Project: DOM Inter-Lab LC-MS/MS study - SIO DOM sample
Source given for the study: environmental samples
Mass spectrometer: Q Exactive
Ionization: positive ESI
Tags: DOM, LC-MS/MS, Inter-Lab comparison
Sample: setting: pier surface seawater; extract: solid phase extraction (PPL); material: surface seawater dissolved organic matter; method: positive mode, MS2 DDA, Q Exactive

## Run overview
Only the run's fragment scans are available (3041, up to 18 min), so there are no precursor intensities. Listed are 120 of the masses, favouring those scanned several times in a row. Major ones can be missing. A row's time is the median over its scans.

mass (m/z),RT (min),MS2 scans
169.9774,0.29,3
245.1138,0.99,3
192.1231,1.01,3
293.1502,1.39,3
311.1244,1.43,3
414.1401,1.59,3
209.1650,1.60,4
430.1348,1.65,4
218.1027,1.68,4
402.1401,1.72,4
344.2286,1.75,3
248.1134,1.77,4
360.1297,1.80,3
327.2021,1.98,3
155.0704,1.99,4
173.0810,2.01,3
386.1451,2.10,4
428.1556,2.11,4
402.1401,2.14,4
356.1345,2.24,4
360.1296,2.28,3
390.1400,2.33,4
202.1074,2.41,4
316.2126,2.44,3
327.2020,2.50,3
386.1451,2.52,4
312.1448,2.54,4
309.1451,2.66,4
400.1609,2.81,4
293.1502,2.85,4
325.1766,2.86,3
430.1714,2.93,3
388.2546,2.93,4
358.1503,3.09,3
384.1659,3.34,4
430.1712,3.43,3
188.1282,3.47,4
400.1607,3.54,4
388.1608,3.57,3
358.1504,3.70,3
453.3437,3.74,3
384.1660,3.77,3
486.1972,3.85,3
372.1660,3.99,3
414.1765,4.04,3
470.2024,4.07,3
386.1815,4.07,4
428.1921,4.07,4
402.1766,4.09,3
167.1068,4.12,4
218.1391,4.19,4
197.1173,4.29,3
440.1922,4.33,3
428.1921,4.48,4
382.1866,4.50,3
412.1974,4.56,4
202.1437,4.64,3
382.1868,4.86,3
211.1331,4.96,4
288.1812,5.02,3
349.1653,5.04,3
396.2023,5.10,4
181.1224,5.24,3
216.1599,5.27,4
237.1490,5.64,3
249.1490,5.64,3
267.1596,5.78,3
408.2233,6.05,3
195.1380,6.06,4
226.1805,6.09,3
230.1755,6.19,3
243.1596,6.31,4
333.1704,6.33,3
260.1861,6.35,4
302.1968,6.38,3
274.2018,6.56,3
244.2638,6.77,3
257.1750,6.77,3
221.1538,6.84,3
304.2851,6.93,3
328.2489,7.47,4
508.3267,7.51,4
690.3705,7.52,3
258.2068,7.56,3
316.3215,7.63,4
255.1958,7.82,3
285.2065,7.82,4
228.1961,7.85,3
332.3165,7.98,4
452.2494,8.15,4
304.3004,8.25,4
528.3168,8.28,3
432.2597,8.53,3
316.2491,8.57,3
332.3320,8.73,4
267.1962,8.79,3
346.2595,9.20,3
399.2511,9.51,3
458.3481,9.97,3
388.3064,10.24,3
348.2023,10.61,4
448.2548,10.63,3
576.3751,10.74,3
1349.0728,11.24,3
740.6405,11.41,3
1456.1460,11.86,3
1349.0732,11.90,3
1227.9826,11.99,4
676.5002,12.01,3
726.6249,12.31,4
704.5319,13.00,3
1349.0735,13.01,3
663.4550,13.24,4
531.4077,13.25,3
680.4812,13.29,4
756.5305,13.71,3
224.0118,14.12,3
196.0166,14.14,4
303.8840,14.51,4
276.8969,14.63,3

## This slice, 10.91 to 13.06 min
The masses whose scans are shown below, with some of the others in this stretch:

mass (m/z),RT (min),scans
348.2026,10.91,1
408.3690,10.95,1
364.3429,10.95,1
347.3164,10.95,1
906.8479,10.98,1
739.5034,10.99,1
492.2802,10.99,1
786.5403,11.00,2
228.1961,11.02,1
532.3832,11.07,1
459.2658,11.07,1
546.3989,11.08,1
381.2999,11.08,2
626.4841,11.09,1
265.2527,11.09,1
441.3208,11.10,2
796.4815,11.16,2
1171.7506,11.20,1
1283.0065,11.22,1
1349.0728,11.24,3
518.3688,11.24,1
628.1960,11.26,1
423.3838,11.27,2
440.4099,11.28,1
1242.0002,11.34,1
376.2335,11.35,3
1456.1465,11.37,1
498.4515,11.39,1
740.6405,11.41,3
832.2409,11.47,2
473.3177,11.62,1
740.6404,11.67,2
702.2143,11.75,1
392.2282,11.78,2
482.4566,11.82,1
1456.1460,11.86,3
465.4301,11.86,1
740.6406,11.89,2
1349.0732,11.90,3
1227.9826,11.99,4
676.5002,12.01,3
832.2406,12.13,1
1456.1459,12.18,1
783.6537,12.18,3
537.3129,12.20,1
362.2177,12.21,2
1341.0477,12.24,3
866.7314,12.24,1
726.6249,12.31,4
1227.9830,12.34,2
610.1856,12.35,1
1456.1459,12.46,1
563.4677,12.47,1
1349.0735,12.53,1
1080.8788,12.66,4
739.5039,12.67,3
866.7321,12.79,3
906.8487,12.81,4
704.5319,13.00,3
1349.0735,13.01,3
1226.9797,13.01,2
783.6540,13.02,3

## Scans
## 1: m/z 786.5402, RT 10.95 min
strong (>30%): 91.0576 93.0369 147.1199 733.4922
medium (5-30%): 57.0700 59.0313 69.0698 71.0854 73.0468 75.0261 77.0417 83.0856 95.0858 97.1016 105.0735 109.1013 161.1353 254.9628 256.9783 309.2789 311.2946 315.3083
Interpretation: Low-mass fragments fit 109.1013 C8H13+, 97.1016 C7H13+, 95.0858 C7H11+, 83.0856 C6H11+, 71.0854 C5H11+, 69.0698 C5H9+, 57.0700 C4H9+.

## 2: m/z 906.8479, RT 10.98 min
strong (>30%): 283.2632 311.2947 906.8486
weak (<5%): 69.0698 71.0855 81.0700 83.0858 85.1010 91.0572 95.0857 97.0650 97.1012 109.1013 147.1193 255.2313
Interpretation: Best ion formula, uncertain: C57H112NO6+.
Fragment ions:
69.0698 C5H9+
83.0858 C6H11+
255.2313 C16H31O2+
283.2632 C18H35O2+
311.2947 C20H39O2+
906.8486 C57H112NO6+ (precursor)

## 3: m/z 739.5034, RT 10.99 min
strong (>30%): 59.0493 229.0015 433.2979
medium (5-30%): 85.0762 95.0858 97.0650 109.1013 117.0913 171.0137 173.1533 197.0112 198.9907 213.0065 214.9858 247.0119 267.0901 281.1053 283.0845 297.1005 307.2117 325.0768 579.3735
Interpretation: Low-mass fragments fit 173.1533 C10H21O2+, 117.0913 C6H13O2+, 109.1013 C8H13+, 97.0650 C6H9O+, 95.0858 C7H11+, 85.0762 C4H9N2+, 59.0493 C3H7O+. Formula candidates: C40H72N2O8P+ 0.41.

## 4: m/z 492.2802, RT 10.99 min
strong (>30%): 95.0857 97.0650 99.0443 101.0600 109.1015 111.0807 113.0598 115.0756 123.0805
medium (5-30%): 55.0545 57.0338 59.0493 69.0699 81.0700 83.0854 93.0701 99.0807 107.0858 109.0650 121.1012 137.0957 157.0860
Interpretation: Low-mass fragments fit 157.0860 C8H13O3+, 137.0957 C9H13O+, 115.0756 C6H11O2+, 113.0598 C6H9O2+, 111.0807 C7H11O+, 109.1015 C8H13+, 109.0650 C7H9O+, 107.0858 C8H11+, 101.0600 C5H9O2+, 99.0807 C6H11O+, 99.0443 C5H7O2+, 97.0650 C6H9O+, 95.0857 C7H11+, 93.0701 C7H9+, 83.0854 C6H11+, 81.0700 C6H9+, 69.0699 C5H9+, 59.0493 C3H7O+, 57.0338 C3H5O+, 55.0545 C4H7+. Formula candidates: C23H42NO10+ 0.46; C27H42NO5S+ 0.12. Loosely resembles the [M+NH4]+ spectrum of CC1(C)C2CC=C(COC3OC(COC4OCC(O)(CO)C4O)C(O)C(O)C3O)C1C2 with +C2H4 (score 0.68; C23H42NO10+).

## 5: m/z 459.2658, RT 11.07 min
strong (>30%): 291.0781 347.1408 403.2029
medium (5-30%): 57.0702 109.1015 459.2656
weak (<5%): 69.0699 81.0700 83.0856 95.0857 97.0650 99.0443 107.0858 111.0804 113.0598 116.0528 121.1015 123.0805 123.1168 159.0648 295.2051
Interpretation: Formula only (level 4): C27H39O4P, [M+H]+.
Fragment ions:
57.0702 C4H9+
95.0857 C7H11+
97.0650 C6H9O+
109.1015 C8H13+
291.0781 C15H16O4P+
347.1408 C19H24O4P+
403.2029 C23H32O4P+
459.2656 C27H40O4P+ (precursor)

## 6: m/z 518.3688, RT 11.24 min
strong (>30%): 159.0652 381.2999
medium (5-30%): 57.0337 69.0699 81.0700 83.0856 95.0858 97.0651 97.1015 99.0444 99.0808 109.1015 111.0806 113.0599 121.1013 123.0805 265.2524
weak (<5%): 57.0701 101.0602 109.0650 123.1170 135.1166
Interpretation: Likely formula C27H48O8 ([M+NH4]+, ion C27H52NO8+). (p = 0.93).
Fragment ions:
57.0337 C3H5O+
57.0701 C4H9+
69.0699 C5H9+
81.0700 C6H9+
83.0856 C6H11+
95.0858 C7H11+
97.0651 C6H9O+
97.1015 C7H13+
99.0444 C5H7O2+
99.0808 C6H11O+
101.0602 C5H9O2+
109.0650 C7H9O+
109.1015 C8H13+
111.0806 C7H11O+
113.0599 C6H9O2+
123.1170 C9H15+
135.1166 C10H15+
159.0652 C7H11O4+
265.2524 C18H33O+
381.2999 C23H41O4+
Candidates for C27H48O8 [M+NH4]+, with the chance of each:
2,3-diacetyloxypropyl 12-acetyloxyoctadecanoate, CCCCCCC(CCCCCCCCCCC(=O)OCC(COC(C)=O)OC(C)=O)OC(C)=O, p=0.45
1,3-diacetyloxypropan-2-yl 12-acetyloxyoctadecanoate, CCCCCCC(CCCCCCCCCCC(=O)OC(COC(C)=O)COC(C)=O)OC(C)=O, p=0.07
CCCCCCCC(CCCCCCCCCC(=O)OCC(COC(C)=O)OC(C)=O)OC(C)=O, p=0.06
2,3-diacetyloxypropyl 9-acetyloxyoctadecanoate, CCCCCCCCCC(CCCCCCCC(=O)OCC(COC(C)=O)OC(C)=O)OC(C)=O, p=0.04
1,3-diacetyloxypropan-2-yl 10-acetyloxyoctadecanoate, CCCCCCCCC(CCCCCCCCC(=O)OC(COC(C)=O)COC(C)=O)OC(C)=O, p=0.03
none of these, p=0.35

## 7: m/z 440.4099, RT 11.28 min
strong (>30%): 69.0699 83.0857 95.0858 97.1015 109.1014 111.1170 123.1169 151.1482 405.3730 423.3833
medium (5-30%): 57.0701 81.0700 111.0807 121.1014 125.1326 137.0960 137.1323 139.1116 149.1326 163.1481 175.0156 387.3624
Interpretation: The ion is C27H54NO3+. (p = 0.98).
Fragment ions:
57.0701 C4H9+
69.0699 C5H9+
81.0700 C6H9+
83.0857 C6H11+
95.0858 C7H11+
97.1015 C7H13+
109.1014 C8H13+
111.0807 C7H11O+
111.1170 C8H15+
123.1169 C9H15+
125.1326 C9H17+
137.0960 C9H13O+
137.1323 C10H17+
139.1116 C9H15O+
149.1326 C11H17+
151.1482 C11H19+
163.1481 C12H19+
387.3624 C27H47O+
405.3730 C27H49O2+
423.3833 C27H51O3+

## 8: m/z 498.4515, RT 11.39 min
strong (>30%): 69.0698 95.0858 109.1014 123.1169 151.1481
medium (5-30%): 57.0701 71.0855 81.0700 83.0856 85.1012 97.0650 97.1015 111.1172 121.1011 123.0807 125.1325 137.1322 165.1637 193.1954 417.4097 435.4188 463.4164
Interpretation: Likely formula C30H56O4 ([M+NH4]+, ion C30H60NO4+). (p = 0.97).
Fragment ions:
57.0701 C4H9+
69.0698 C5H9+
71.0855 C5H11+
81.0700 C6H9+
83.0856 C6H11+
85.1012 C6H13+
95.0858 C7H11+
97.0650 C6H9O+
97.1015 C7H13+
109.1014 C8H13+
111.1172 C8H15+
123.1169 C9H15+
125.1325 C9H17+
137.1322 C10H17+
151.1481 C11H19+
165.1637 C12H21+
193.1954 C14H25+
417.4097 C29H53O+
435.4188 C29H55O2+

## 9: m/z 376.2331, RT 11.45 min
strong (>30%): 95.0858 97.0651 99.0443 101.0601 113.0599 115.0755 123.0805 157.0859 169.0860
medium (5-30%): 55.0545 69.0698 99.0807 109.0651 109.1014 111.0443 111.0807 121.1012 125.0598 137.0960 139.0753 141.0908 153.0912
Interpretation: Likely formula C18H30O7 ([M+NH4]+, ion C18H34NO7+). (p = 0.95).
Fragment ions:
55.0545 C4H7+
69.0698 C5H9+
95.0858 C7H11+
97.0651 C6H9O+
99.0443 C5H7O2+
99.0807 C6H11O+
101.0601 C5H9O2+
109.0651 C7H9O+
109.1014 C8H13+
111.0443 C6H7O2+
111.0807 C7H11O+
113.0599 C6H9O2+
115.0755 C6H11O2+
125.0598 C7H9O2+
137.0960 C9H13O+
139.0753 C8H11O2+
141.0908 C8H13O2+
153.0912 C9H13O2+
157.0859 C8H13O3+
169.0860 C9H13O3+

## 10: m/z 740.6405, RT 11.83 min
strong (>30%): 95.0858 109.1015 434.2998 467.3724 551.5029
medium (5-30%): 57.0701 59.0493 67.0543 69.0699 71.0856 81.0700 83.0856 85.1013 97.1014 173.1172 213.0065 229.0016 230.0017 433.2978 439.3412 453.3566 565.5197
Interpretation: Best ion formula, uncertain: C44H86NO7+.
Fragment ions:
57.0701 C4H9+
59.0493 C3H7O+
67.0543 C5H7+
69.0699 C5H9+
71.0856 C5H11+
81.0700 C6H9+
83.0856 C6H11+
85.1013 C6H13+
95.0858 C7H11+
97.1014 C7H13+
109.1015 C8H13+
173.1172 C9H17O3+
439.3412 C26H47O5+
453.3566 C27H49O5+
467.3724 C28H51O5+
551.5029 C35H67O4+
565.5197 C36H69O4+

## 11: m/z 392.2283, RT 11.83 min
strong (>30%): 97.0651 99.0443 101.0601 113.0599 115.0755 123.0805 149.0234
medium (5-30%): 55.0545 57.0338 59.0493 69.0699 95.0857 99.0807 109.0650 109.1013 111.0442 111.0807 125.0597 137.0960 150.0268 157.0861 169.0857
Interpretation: Best ion formula, uncertain: C18H34NO8+. (p = 0.64).
Fragment ions:
55.0545 C4H7+
57.0338 C3H5O+
59.0493 C3H7O+
69.0699 C5H9+
95.0857 C7H11+
97.0651 C6H9O+
99.0443 C5H7O2+
99.0807 C6H11O+
101.0601 C5H9O2+
109.0650 C7H9O+
109.1013 C8H13+
111.0442 C6H7O2+
111.0807 C7H11O+
113.0599 C6H9O2+
115.0755 C6H11O2+
125.0597 C7H9O2+
137.0960 C9H13O+
149.0234 C8H5O3+
157.0861 C8H13O3+
169.0857 C9H13O3+

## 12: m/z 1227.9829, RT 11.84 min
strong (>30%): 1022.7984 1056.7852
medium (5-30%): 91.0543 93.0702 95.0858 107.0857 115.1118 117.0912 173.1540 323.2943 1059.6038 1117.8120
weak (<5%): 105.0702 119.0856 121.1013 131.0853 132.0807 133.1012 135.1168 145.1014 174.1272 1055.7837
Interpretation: Low-mass fragments fit 173.1540 C10H21O2+, 117.0912 C6H13O2+, 115.1118 C7H15O+, 107.0857 C8H11+, 95.0858 C7H11+, 93.0702 C7H9+, 91.0543 C7H7+.

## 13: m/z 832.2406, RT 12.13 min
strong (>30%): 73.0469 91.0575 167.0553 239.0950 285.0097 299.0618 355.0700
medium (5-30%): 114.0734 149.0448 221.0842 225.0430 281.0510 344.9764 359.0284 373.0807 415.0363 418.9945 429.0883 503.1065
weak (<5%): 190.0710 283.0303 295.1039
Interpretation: Likely siloxane background ion. (p = 0.95)

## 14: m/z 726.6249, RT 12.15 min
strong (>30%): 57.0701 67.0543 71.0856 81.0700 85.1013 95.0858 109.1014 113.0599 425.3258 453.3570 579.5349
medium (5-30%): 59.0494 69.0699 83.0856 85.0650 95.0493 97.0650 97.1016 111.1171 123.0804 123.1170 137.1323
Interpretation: Best ion formula, uncertain: C43H84NO7+.
Fragment ions:
57.0701 C4H9+
59.0494 C3H7O+
67.0543 C5H7+
69.0699 C5H9+
71.0856 C5H11+
81.0700 C6H9+
83.0856 C6H11+
85.0650 C5H9O+
85.1013 C6H13+
95.0493 C6H7O+
95.0858 C7H11+
97.0650 C6H9O+
97.1016 C7H13+
109.1014 C8H13+
111.1171 C8H15+
113.0599 C6H9O2+
123.1170 C9H15+
137.1323 C10H17+
425.3258 C25H45O5+
453.3570 C27H49O5+
579.5349 C37H71O4+

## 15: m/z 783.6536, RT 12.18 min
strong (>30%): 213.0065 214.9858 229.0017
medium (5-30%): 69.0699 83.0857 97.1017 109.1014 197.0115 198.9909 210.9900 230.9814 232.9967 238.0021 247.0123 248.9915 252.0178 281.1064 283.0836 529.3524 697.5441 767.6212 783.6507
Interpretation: Low-mass fragments fit 109.1014 C8H13+, 97.1017 C7H13+, 83.0857 C6H11+, 69.0699 C5H9+.

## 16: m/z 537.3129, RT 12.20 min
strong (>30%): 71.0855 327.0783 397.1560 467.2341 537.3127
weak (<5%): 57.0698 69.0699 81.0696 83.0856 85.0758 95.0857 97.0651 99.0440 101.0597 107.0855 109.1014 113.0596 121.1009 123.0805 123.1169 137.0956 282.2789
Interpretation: Likely formula C33H45O4P ([M+H]+, ion C33H46O4P+). (p = 0.76).
Fragment ions:
71.0855 C5H11+
95.0857 C7H11+
97.0651 C6H9O+
109.1014 C8H13+
123.1169 C9H15+
327.0783 C18H16O4P+
397.1560 C23H26O4P+
467.2341 C28H36O4P+
537.3127 C33H46O4P+ (precursor)
Candidates for C33H45O4P [M+H]+, with the chance of each:
tris[4-(2-methylbutan-2-yl)phenyl] phosphate, CCC(C)(C)c1ccc(OP(=O)(Oc2ccc(C(C)(C)CC)cc2)Oc2ccc(C(C)(C)CC)cc2)cc1, p=0.49
tris[2-(2-methylbutan-2-yl)phenyl] phosphate, CCC(C)(C)c1ccccc1OP(=O)(Oc1ccccc1C(C)(C)CC)Oc1ccccc1C(C)(C)CC, p=0.05
none of these, p=0.46

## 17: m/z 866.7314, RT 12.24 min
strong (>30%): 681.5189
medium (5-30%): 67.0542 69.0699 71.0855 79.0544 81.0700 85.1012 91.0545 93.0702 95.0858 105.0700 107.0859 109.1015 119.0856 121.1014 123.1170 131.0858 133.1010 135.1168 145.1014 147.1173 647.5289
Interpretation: Low-mass fragments fit 147.1173 C11H15+, 145.1014 C11H13+, 135.1168 C10H15+, 133.1010 C10H13+, 131.0858 C10H11+, 123.1170 C9H15+, 119.0856 C9H11+, 109.1015 C8H13+, 107.0859 C8H11+, 105.0700 C8H9+, 95.0858 C7H11+, 93.0702 C7H9+, 91.0545 C7H7+, 85.1012 C6H13+, 81.0700 C6H9+, 79.0544 C6H7+, 71.0855 C5H11+, 69.0699 C5H9+, 67.0542 C5H7+.

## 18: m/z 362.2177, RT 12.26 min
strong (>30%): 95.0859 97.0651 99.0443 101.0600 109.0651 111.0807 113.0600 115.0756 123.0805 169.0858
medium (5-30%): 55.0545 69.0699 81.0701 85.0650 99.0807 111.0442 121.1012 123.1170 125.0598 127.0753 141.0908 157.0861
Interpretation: Likely formula C17H28O7 ([M+NH4]+, ion C17H32NO7+). (p = 0.86).
Fragment ions:
55.0545 C4H7+
69.0699 C5H9+
81.0701 C6H9+
85.0650 C5H9O+
95.0859 C7H11+
97.0651 C6H9O+
99.0443 C5H7O2+
99.0807 C6H11O+
101.0600 C5H9O2+
109.0651 C7H9O+
111.0442 C6H7O2+
111.0807 C7H11O+
113.0600 C6H9O2+
115.0756 C6H11O2+
123.1170 C9H15+
125.0598 C7H9O2+
127.0753 C7H11O2+
141.0908 C8H13O2+
157.0861 C8H13O3+
169.0858 C9H13O3+

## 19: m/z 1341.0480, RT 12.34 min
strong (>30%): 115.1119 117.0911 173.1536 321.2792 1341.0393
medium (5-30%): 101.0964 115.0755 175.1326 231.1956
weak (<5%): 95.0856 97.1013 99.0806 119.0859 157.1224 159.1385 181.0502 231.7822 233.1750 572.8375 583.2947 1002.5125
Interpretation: Low-mass fragments fit 173.1536 C10H21O2+, 117.0911 C6H13O2+, 115.1119 C7H15O+, 115.0755 C6H11O2+, 101.0964 C6H13O+.

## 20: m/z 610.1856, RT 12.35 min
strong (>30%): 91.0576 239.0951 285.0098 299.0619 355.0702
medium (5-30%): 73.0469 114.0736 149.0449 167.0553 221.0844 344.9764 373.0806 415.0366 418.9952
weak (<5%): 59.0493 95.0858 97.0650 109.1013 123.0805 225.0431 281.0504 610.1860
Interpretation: Likely siloxane background ion. (p = 0.95)

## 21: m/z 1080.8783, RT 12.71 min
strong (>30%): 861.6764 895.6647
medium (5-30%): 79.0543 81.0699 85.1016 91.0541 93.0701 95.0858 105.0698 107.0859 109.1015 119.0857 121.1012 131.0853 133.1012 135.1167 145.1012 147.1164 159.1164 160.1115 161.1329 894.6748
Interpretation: Low-mass fragments fit 161.1329 C12H17+, 147.1164 C11H15+, 145.1012 C11H13+, 135.1167 C10H15+, 133.1012 C10H13+, 131.0853 C10H11+, 119.0857 C9H11+, 109.1015 C8H13+, 107.0859 C8H11+, 105.0698 C8H9+, 95.0858 C7H11+, 93.0701 C7H9+, 91.0541 C7H7+, 85.1016 C6H13+, 81.0699 C6H9+, 79.0543 C6H7+.

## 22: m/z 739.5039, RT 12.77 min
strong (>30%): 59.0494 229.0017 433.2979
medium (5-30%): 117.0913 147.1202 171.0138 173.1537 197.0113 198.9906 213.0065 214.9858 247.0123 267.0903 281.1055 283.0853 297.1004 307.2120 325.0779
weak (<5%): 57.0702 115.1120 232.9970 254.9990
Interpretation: Low-mass fragments fit 173.1537 C10H21O2+, 117.0913 C6H13O2+, 59.0494 C3H7O+. Formula candidates: C40H72N2O8P+ 0.43.

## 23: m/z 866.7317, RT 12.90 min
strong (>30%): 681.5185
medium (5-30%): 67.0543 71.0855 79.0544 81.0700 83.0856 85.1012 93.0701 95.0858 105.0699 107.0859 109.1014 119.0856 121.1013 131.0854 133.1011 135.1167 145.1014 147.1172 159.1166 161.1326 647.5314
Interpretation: Low-mass fragments fit 161.1326 C12H17+, 159.1166 C12H15+, 147.1172 C11H15+, 145.1014 C11H13+, 135.1167 C10H15+, 133.1011 C10H13+, 131.0854 C10H11+, 119.0856 C9H11+, 109.1014 C8H13+, 107.0859 C8H11+, 105.0699 C8H9+, 95.0858 C7H11+, 93.0701 C7H9+, 85.1012 C6H13+, 83.0856 C6H11+, 81.0700 C6H9+, 79.0544 C6H7+, 71.0855 C5H11+, 67.0543 C5H7+.

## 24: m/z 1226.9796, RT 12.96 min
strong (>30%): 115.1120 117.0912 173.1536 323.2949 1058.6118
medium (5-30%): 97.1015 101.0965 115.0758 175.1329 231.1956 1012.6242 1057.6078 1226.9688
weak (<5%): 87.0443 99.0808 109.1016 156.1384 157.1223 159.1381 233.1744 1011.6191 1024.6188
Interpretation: Low-mass fragments fit 173.1536 C10H21O2+, 117.0912 C6H13O2+, 115.1120 C7H15O+, 115.0758 C6H11O2+, 101.0965 C6H13O+, 97.1015 C7H13+.

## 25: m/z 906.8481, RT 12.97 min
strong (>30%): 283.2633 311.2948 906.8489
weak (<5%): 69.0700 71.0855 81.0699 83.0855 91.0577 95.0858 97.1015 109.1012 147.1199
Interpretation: Best ion formula, uncertain: C57H112NO6+.
Fragment ions:
95.0858 C7H11+
283.2633 C18H35O2+
311.2948 C20H39O2+
906.8489 C57H112NO6+ (precursor)

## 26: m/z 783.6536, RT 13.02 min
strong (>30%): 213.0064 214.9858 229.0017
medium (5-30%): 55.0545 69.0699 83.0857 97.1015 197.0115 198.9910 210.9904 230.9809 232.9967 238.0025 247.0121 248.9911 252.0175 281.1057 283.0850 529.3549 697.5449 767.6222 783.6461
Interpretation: Low-mass fragments fit 97.1015 C7H13+, 83.0857 C6H11+, 69.0699 C5H9+, 55.0545 C4H7+.

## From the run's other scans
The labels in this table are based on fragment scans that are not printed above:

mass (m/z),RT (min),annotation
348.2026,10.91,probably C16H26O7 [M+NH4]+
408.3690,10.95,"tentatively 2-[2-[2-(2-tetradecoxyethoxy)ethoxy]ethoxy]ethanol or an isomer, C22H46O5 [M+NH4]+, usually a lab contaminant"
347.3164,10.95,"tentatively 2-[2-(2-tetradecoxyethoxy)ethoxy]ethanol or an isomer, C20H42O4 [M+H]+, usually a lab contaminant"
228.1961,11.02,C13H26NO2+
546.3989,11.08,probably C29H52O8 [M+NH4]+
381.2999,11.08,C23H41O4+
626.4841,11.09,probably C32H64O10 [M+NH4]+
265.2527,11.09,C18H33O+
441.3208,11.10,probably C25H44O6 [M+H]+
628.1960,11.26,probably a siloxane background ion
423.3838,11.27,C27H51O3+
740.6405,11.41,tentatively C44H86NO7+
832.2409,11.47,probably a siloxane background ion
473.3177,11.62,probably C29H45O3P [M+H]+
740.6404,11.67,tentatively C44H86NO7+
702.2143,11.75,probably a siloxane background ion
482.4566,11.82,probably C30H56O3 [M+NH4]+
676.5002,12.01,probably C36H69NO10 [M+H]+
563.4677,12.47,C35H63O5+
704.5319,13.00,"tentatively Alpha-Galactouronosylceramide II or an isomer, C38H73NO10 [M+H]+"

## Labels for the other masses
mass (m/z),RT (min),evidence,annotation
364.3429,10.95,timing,"probably [M+NH4]+ of the molecule that gives 347.3164 (tentatively 2-[2-(2-tetradecoxyethoxy)ethoxy]ethanol or an isomer), usually a lab contaminant"
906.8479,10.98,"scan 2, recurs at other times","tentatively C57H112NO6+ (perhaps background, or a peak's tail)"
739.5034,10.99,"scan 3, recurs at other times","unknown (perhaps background, or a peak's tail)"
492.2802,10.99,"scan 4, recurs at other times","unknown (perhaps background, or a peak's tail)"
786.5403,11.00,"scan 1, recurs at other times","unknown (perhaps background, or a peak's tail)"
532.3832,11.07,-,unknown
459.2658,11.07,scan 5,probably C27H39O4P [M+H]+
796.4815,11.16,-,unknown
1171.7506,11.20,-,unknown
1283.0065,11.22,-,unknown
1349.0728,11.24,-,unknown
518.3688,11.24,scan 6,probably C27H48O8 [M+NH4]+
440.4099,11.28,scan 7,C27H54NO3+
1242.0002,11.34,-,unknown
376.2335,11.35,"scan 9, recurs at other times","probably C18H30O7 [M+NH4]+ (perhaps background, or a peak's tail)"
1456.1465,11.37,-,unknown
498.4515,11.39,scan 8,probably C30H56O4 [M+NH4]+
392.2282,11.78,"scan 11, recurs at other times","tentatively C18H34NO8+ (perhaps background, or a peak's tail)"
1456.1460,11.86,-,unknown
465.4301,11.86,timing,probably [M+H]+ of the molecule that gives 482.4566 (C30H56O3)
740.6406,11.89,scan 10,tentatively C44H86NO7+
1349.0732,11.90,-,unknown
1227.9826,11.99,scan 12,unknown
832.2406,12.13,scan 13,probably a siloxane background ion
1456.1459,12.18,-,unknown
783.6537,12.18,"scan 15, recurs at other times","unknown (perhaps background, or a peak's tail)"
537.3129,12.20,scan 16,probably C33H45O4P [M+H]+
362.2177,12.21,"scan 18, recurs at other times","probably C17H28O7 [M+NH4]+ (perhaps background, or a peak's tail)"
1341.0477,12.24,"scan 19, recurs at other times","unknown (perhaps background, or a peak's tail)"
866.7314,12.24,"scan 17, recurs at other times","unknown (perhaps background, or a peak's tail)"
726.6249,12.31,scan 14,tentatively C43H84NO7+
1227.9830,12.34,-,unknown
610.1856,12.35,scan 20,probably a siloxane background ion
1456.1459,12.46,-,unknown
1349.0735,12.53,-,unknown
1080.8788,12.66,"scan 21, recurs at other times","unknown (perhaps background, or a peak's tail)"
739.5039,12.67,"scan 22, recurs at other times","unknown (perhaps background, or a peak's tail)"
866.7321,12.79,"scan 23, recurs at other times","unknown (perhaps background, or a peak's tail)"
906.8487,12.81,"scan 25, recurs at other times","tentatively C57H112NO6+ (perhaps background, or a peak's tail)"
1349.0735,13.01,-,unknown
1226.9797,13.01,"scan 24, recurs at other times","unknown (perhaps background, or a peak's tail)"
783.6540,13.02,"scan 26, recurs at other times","unknown (perhaps background, or a peak's tail)"

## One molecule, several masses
- At 10.95 min, 2 masses probably come from one molecule, tentatively 2-[2-(2-tetradecoxyethoxy)ethoxy]ethanol or an isomer (C20H42O4), usually a lab contaminant: 347.3164 [M+H]+ and 364.3429 [M+NH4]+.
- At 11.82 min, 2 masses probably come from one molecule, C30H56O3: 482.4566 [M+NH4]+ and 465.4301 [M+H]+.